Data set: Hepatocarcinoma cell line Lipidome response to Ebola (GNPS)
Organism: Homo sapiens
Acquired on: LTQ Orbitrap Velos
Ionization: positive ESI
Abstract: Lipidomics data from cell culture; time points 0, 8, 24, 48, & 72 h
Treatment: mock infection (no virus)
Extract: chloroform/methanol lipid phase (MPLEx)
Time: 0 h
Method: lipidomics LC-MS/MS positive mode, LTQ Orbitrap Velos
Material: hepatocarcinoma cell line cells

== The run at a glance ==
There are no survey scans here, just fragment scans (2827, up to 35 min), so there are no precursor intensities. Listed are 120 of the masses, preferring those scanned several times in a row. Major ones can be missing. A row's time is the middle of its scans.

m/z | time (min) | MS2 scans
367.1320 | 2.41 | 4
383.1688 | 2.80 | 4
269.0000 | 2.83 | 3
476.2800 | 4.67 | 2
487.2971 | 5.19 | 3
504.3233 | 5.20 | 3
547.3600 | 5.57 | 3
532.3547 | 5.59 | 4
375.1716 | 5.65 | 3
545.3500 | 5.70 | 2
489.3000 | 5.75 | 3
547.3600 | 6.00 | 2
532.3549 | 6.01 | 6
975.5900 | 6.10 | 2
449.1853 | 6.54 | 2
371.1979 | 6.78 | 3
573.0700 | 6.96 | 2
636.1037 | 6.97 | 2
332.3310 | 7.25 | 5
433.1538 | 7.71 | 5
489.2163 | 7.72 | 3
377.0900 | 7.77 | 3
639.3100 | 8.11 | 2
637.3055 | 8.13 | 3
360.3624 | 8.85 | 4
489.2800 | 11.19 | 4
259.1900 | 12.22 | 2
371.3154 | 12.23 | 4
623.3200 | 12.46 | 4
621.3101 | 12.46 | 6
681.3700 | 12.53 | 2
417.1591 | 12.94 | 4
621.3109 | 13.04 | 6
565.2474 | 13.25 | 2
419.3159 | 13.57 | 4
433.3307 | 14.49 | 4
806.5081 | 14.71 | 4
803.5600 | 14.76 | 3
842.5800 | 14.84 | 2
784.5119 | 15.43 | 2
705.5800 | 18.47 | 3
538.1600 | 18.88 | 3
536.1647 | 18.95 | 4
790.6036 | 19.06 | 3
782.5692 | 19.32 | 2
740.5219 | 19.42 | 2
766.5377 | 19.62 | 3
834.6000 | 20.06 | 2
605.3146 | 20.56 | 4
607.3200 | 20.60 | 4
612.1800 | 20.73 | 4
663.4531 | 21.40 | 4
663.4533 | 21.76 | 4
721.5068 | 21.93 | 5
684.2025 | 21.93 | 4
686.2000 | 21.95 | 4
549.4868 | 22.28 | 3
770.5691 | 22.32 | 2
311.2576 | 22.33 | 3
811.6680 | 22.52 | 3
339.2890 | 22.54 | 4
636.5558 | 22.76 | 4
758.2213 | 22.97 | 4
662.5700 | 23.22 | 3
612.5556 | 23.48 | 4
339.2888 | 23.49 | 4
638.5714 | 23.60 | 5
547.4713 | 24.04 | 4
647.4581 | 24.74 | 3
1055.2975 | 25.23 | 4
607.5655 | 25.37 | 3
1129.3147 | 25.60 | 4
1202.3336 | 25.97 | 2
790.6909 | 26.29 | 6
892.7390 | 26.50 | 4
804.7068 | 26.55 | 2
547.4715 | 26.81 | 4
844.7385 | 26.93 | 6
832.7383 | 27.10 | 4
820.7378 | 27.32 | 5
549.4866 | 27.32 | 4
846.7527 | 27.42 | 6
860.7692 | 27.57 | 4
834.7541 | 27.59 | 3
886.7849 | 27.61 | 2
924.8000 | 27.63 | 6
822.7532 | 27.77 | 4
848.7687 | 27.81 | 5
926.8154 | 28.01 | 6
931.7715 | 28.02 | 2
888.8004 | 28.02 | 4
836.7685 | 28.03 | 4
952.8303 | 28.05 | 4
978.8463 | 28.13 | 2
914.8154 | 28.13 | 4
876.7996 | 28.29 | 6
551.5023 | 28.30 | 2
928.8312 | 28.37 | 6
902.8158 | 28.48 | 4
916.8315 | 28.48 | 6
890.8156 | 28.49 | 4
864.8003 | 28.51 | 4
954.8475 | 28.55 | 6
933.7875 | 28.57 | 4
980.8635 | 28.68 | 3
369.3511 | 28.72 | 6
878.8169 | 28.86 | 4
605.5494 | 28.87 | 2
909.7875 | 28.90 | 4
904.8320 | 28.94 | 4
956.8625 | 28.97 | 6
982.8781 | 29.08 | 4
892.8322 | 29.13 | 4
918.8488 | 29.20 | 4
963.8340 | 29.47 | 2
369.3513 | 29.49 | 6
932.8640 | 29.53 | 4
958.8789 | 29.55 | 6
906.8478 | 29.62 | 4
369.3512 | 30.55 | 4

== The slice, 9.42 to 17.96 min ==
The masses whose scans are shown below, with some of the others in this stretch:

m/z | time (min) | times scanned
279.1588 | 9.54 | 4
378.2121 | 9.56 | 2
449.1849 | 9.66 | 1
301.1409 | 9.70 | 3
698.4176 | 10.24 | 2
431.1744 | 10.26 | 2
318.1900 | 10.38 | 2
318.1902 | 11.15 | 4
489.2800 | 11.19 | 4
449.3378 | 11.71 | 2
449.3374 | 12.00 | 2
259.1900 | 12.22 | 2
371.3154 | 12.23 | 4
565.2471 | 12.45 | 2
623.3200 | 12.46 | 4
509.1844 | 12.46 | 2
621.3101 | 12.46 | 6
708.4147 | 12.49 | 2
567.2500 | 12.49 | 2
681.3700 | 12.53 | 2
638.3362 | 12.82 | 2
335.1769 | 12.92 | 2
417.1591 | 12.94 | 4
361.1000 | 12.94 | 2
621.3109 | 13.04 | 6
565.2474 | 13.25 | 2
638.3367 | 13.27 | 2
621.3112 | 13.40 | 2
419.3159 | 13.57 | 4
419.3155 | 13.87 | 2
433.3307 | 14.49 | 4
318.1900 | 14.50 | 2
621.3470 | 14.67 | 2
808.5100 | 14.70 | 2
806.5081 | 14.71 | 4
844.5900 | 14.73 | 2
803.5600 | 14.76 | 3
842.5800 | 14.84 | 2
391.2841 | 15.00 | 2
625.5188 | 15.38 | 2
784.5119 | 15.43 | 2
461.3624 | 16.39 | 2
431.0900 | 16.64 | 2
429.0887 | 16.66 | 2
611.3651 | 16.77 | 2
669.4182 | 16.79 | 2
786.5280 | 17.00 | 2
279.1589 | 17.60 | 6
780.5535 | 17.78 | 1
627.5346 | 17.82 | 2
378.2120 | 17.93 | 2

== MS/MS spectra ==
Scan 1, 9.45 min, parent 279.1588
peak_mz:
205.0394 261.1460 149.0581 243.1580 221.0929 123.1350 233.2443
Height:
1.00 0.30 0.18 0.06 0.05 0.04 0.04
Composition C16H23O4+; not identified further. A better scan would help confirm this. Much of the strong signal is not assigned to this ion.

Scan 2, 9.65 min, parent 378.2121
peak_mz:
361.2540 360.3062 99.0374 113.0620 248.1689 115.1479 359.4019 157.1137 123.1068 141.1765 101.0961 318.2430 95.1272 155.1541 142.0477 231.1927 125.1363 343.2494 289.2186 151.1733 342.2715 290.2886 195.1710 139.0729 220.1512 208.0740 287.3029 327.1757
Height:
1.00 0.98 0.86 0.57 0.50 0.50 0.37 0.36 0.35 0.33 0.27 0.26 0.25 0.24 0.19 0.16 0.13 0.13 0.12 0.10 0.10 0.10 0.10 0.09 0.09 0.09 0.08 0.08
By mass alone: 155.1541 C9H19N2+, 115.1479 C8H19+, 101.0961 C6H13O+.

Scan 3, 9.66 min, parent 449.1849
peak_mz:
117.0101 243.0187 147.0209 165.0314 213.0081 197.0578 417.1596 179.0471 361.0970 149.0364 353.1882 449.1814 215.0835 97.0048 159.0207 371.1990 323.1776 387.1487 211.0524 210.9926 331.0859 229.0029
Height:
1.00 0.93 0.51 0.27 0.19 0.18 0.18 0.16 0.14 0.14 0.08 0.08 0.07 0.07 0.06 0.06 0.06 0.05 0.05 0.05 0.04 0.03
Ion formula probably C20H35O7P2+.
Peak formulas, by exact mass:
- 97.0048 CH6O3P+
- 147.0209 C5H8O3P+
- 149.0364 C5H10O3P+
- 159.0207 C6H8O3P+
- 165.0314 C5H10O4P+
- 179.0471 C6H12O4P+
- 210.9926 C5H9O5P2+
- 211.0524 C10H12O3P+
- 213.0081 C5H11O5P2+
- 215.0835 C10H16O3P+
- 243.0187 C6H13O6P2+
- 323.1776 C18H28O3P+ loss of C2H7O4P
- 353.1882 C19H30O4P+ loss of CH5O3P
- 361.0970 C15H23O6P2+ loss of C5H12O
- 387.1487 C18H29O5P2+ loss of C2H6O2
- 417.1596 C19H31O6P2+ loss of CH4O
- 449.1814 C20H35O7P2+ (precursor)

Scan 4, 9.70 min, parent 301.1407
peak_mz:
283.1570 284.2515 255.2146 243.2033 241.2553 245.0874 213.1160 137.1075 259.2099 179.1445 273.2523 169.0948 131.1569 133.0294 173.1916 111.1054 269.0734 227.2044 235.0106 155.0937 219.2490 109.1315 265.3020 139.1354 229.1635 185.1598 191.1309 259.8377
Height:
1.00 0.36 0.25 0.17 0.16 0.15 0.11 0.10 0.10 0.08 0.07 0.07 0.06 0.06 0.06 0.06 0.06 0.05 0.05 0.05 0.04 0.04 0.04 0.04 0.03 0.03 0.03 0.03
Ion formula probably C16H22NaO4+. Another ion of the same compound would help confirm this. Much of the strong signal is not assigned to this ion.

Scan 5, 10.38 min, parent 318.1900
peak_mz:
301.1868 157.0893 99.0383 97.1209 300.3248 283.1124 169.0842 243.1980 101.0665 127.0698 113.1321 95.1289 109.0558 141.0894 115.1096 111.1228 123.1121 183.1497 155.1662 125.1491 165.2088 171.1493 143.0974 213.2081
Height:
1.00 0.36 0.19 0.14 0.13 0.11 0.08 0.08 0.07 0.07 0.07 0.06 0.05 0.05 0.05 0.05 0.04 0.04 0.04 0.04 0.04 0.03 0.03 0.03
Composition C15H28NO6+; not identified further. A better scan would help confirm this.

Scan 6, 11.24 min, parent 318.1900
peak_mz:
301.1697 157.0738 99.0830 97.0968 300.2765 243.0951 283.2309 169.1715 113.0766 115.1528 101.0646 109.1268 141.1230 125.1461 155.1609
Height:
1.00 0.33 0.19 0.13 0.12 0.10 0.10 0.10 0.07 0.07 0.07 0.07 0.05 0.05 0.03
Composition C15H28NO6+; not identified further. A better scan would help confirm this. Much of the strong signal is not assigned to this ion.

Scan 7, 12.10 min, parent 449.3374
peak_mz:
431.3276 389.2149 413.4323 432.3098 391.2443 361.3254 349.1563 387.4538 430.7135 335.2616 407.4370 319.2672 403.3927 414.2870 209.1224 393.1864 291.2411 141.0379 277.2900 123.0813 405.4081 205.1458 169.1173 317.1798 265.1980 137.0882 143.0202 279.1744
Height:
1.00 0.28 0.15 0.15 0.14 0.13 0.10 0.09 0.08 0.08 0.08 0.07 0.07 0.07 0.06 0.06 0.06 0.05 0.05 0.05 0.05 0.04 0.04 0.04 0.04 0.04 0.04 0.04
Composition C26H45N2O4+; not identified further.
Peak formulas, by exact mass:
- 123.0813 C8H11O+
- 277.2900 C20H37+ loss of C6H8N2O4
- 431.3276 C26H43N2O3+ loss of H2O
- 432.3098 C26H42NO4+ loss of NH3

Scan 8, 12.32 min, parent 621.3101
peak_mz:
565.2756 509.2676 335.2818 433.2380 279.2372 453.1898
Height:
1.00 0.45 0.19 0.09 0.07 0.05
Composition C33H51O7P2+; not identified further. A better scan would help confirm this. Much of the strong signal is not assigned to this ion.

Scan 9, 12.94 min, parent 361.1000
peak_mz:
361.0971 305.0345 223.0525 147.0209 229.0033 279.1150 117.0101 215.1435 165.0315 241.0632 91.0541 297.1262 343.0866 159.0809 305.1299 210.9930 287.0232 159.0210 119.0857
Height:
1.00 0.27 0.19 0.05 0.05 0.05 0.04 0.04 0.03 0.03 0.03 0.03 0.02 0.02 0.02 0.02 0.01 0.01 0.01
Reads as calcium adduct ion (CaC17H21O6+).

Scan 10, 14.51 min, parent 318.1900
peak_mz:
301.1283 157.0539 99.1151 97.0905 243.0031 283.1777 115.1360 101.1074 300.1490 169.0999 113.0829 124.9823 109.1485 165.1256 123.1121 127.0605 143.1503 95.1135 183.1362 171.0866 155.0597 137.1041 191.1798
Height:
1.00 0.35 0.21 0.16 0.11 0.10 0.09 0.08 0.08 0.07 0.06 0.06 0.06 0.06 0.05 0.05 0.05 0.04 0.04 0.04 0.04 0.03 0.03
Composition C15H28NO6+; not identified further. A better scan would help confirm this. Much of the strong signal is not assigned to this ion.

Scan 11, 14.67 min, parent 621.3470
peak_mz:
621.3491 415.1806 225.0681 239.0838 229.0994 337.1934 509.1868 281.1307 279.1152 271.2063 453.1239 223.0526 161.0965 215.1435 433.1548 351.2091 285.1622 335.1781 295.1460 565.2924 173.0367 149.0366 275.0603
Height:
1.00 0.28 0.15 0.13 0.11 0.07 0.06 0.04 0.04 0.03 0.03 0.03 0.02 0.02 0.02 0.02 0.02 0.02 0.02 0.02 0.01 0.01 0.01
Tentative formulas, best first: C34H55O6P2+ 0.56. If right, neutral C34H54O6P2, [M+H]+. Under C34H55O6P2+: fragment formulas: 415.1806 C20H33O5P2+, 351.2091 C20H32O3P+, 337.1934 C19H30O3P+, 335.1781 C19H28O3P+, 295.1460 C16H24O3P+, 285.1622 C15H26O3P+, 281.1307 C15H22O3P+, 279.1152 C15H20O3P+, 271.2063 C19H27O+, 239.0838 C12H16O3P+, 229.0994 C11H18O3P+, 225.0681 C11H14O3P+, 223.0526 C11H12O3P+, 215.1435 C15H19O+, 173.0367 C7H10O3P+, 161.0965 C11H13O+.

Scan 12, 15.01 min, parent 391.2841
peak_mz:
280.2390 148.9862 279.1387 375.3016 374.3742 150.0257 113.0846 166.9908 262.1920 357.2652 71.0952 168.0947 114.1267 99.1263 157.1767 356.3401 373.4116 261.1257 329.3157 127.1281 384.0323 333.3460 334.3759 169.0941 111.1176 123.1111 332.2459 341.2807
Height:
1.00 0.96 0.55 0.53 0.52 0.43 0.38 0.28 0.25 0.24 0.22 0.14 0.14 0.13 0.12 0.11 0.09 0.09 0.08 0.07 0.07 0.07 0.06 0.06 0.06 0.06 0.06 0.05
Ion formula probably C24H39O4+. Much of the strong signal is not assigned to this ion.

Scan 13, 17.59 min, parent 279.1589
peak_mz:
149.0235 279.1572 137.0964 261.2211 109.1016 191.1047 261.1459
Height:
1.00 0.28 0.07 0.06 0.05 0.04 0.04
Likely formula C16H22O4 ([M+H]+, ion C16H23O4+). Class: Benzene and substituted derivatives.
Peak formulas, by exact mass:
- 109.1016 C8H13+ loss of C8H10O4
- 137.0964 C9H13O+ loss of C7H10O3
- 149.0235 C8H5O3+ loss of C8H18O
- 279.1572 C16H23O4+ (precursor)

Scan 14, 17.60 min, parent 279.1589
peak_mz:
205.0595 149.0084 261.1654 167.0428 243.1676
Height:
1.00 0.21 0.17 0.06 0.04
Composition C16H23O4+; not identified further. A better scan would help confirm this. Much of the strong signal is not assigned to this ion.

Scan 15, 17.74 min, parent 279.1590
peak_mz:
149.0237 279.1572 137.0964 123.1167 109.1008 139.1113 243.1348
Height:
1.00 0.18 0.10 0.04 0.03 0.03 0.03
Tentatively Dibutyl phthalate, CCCCOC(=O)c1ccccc1C(=O)OCCCC or a related isomer (C16H22O4, [M+H]+). Class: Benzene and substituted derivatives.
Peak formulas, by exact mass:
- 137.0964 C9H13O+ loss of C7H10O3
- 149.0237 C8H5O3+ loss of C8H18O
- 279.1572 C16H23O4+ (precursor)

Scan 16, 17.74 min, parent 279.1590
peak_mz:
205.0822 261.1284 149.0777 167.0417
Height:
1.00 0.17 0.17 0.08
Composition C16H23O4+; not identified further. A better scan would help confirm this. Much of the strong signal is not assigned to this ion.

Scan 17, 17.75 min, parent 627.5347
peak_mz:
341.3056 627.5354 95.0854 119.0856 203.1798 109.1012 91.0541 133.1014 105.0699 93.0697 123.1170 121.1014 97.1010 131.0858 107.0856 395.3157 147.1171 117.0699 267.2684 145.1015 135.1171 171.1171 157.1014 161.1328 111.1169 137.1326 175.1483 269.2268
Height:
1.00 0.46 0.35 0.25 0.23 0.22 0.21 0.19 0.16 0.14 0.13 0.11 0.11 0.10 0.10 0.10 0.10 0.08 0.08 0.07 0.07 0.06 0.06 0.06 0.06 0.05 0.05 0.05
Ion formula probably C41H71O4+.
Peak formulas, by exact mass:
- 91.0541 C7H7+
- 93.0697 C7H9+
- 95.0854 C7H11+
- 97.1010 C7H13+
- 105.0699 C8H9+
- 107.0856 C8H11+
- 109.1012 C8H13+
- 111.1169 C8H15+
- 117.0699 C9H9+
- 119.0856 C9H11+
- 121.1014 C9H13+
- 123.1170 C9H15+
- 131.0858 C10H11+
- 133.1014 C10H13+
- 135.1171 C10H15+
- 137.1326 C10H17+
- 145.1015 C11H13+
- 147.1171 C11H15+
- 157.1014 C12H13+
- 161.1328 C12H17+
- 171.1171 C13H15+
- 175.1483 C13H19+
- 203.1798 C15H23+
- 267.2684 C18H35O+
- 269.2268 C20H29+
- 341.3056 C21H41O3+
- 395.3157 C24H43O4+
- 627.5354 C41H71O4+ (precursor)

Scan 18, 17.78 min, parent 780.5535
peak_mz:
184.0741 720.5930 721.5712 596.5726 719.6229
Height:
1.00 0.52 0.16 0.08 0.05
[M+H]+ of PC 36:5, C44H78NO8P (rule-based lipid annotation).
Peak formulas, by exact mass:
- 184.0741 C5H15NO4P+

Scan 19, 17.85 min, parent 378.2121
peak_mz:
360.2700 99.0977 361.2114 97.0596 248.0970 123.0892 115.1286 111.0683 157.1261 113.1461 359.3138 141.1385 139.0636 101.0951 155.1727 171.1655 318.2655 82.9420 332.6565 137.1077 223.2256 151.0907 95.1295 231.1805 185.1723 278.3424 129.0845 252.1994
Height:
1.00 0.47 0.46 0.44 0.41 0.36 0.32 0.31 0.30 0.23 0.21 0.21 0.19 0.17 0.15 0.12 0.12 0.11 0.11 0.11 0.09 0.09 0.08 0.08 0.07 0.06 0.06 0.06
By mass alone: 141.1385 C8H17N2+, 137.1077 C8H13N2+.

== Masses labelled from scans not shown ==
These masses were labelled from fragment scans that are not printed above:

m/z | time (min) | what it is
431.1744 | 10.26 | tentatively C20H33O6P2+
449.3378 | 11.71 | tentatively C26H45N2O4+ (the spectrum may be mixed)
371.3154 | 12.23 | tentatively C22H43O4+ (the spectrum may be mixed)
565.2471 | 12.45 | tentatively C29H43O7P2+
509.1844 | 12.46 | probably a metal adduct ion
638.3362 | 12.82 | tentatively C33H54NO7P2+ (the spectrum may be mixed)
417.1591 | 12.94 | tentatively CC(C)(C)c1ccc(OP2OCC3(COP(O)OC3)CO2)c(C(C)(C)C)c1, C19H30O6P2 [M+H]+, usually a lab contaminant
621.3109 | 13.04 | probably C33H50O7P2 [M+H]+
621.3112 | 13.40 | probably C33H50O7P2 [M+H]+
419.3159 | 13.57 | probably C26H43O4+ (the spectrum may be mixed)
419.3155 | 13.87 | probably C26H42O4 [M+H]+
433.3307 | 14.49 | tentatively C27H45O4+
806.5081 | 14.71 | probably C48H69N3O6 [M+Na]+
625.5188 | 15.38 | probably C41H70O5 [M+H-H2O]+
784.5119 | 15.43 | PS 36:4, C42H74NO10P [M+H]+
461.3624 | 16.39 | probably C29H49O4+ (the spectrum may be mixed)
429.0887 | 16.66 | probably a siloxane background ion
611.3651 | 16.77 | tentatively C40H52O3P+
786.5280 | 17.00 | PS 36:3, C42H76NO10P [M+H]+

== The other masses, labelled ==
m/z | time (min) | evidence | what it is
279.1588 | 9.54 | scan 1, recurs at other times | probably C16H23O4+ (the spectrum may be mixed) (perhaps background, or a peak's tail)
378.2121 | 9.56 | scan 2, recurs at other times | unknown (perhaps background, or a peak's tail)
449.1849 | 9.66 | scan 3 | tentatively C20H35O7P2+
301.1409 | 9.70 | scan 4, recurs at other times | tentatively C16H22NaO4+ (the spectrum may be mixed) (perhaps background, or a peak's tail)
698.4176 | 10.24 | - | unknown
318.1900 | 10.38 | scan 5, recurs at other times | probably C15H28NO6+ (perhaps background, or a peak's tail)
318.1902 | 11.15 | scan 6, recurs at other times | probably C15H28NO6+ (the spectrum may be mixed) (perhaps background, or a peak's tail)
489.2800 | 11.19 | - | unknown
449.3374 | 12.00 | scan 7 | C26H45N2O4+
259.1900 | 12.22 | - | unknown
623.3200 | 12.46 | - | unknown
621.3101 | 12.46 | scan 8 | probably C33H51O7P2+ (the spectrum may be mixed)
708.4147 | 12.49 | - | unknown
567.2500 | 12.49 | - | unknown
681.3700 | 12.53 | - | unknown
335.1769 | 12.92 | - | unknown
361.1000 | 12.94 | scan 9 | probably a calcium adduct ion
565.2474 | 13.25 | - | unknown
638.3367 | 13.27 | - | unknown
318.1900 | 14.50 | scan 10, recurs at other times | probably C15H28NO6+ (the spectrum may be mixed) (perhaps background, or a peak's tail)
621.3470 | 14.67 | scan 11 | unknown
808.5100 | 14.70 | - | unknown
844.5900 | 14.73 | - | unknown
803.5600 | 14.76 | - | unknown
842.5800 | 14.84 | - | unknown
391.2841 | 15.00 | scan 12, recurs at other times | tentatively C24H39O4+ (the spectrum may be mixed) (perhaps background, or a peak's tail)
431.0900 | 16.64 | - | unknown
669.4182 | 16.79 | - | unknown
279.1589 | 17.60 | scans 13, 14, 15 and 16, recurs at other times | tentatively Dibutyl phthalate or an isomer, C16H22O4 [M+H]+, usually a lab contaminant (perhaps background, or a peak's tail)
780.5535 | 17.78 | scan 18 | PC 36:5, C44H78NO8P [M+H]+
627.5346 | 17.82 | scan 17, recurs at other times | tentatively C41H71O4+ (perhaps background, or a peak's tail)
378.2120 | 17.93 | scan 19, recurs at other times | unknown (perhaps background, or a peak's tail)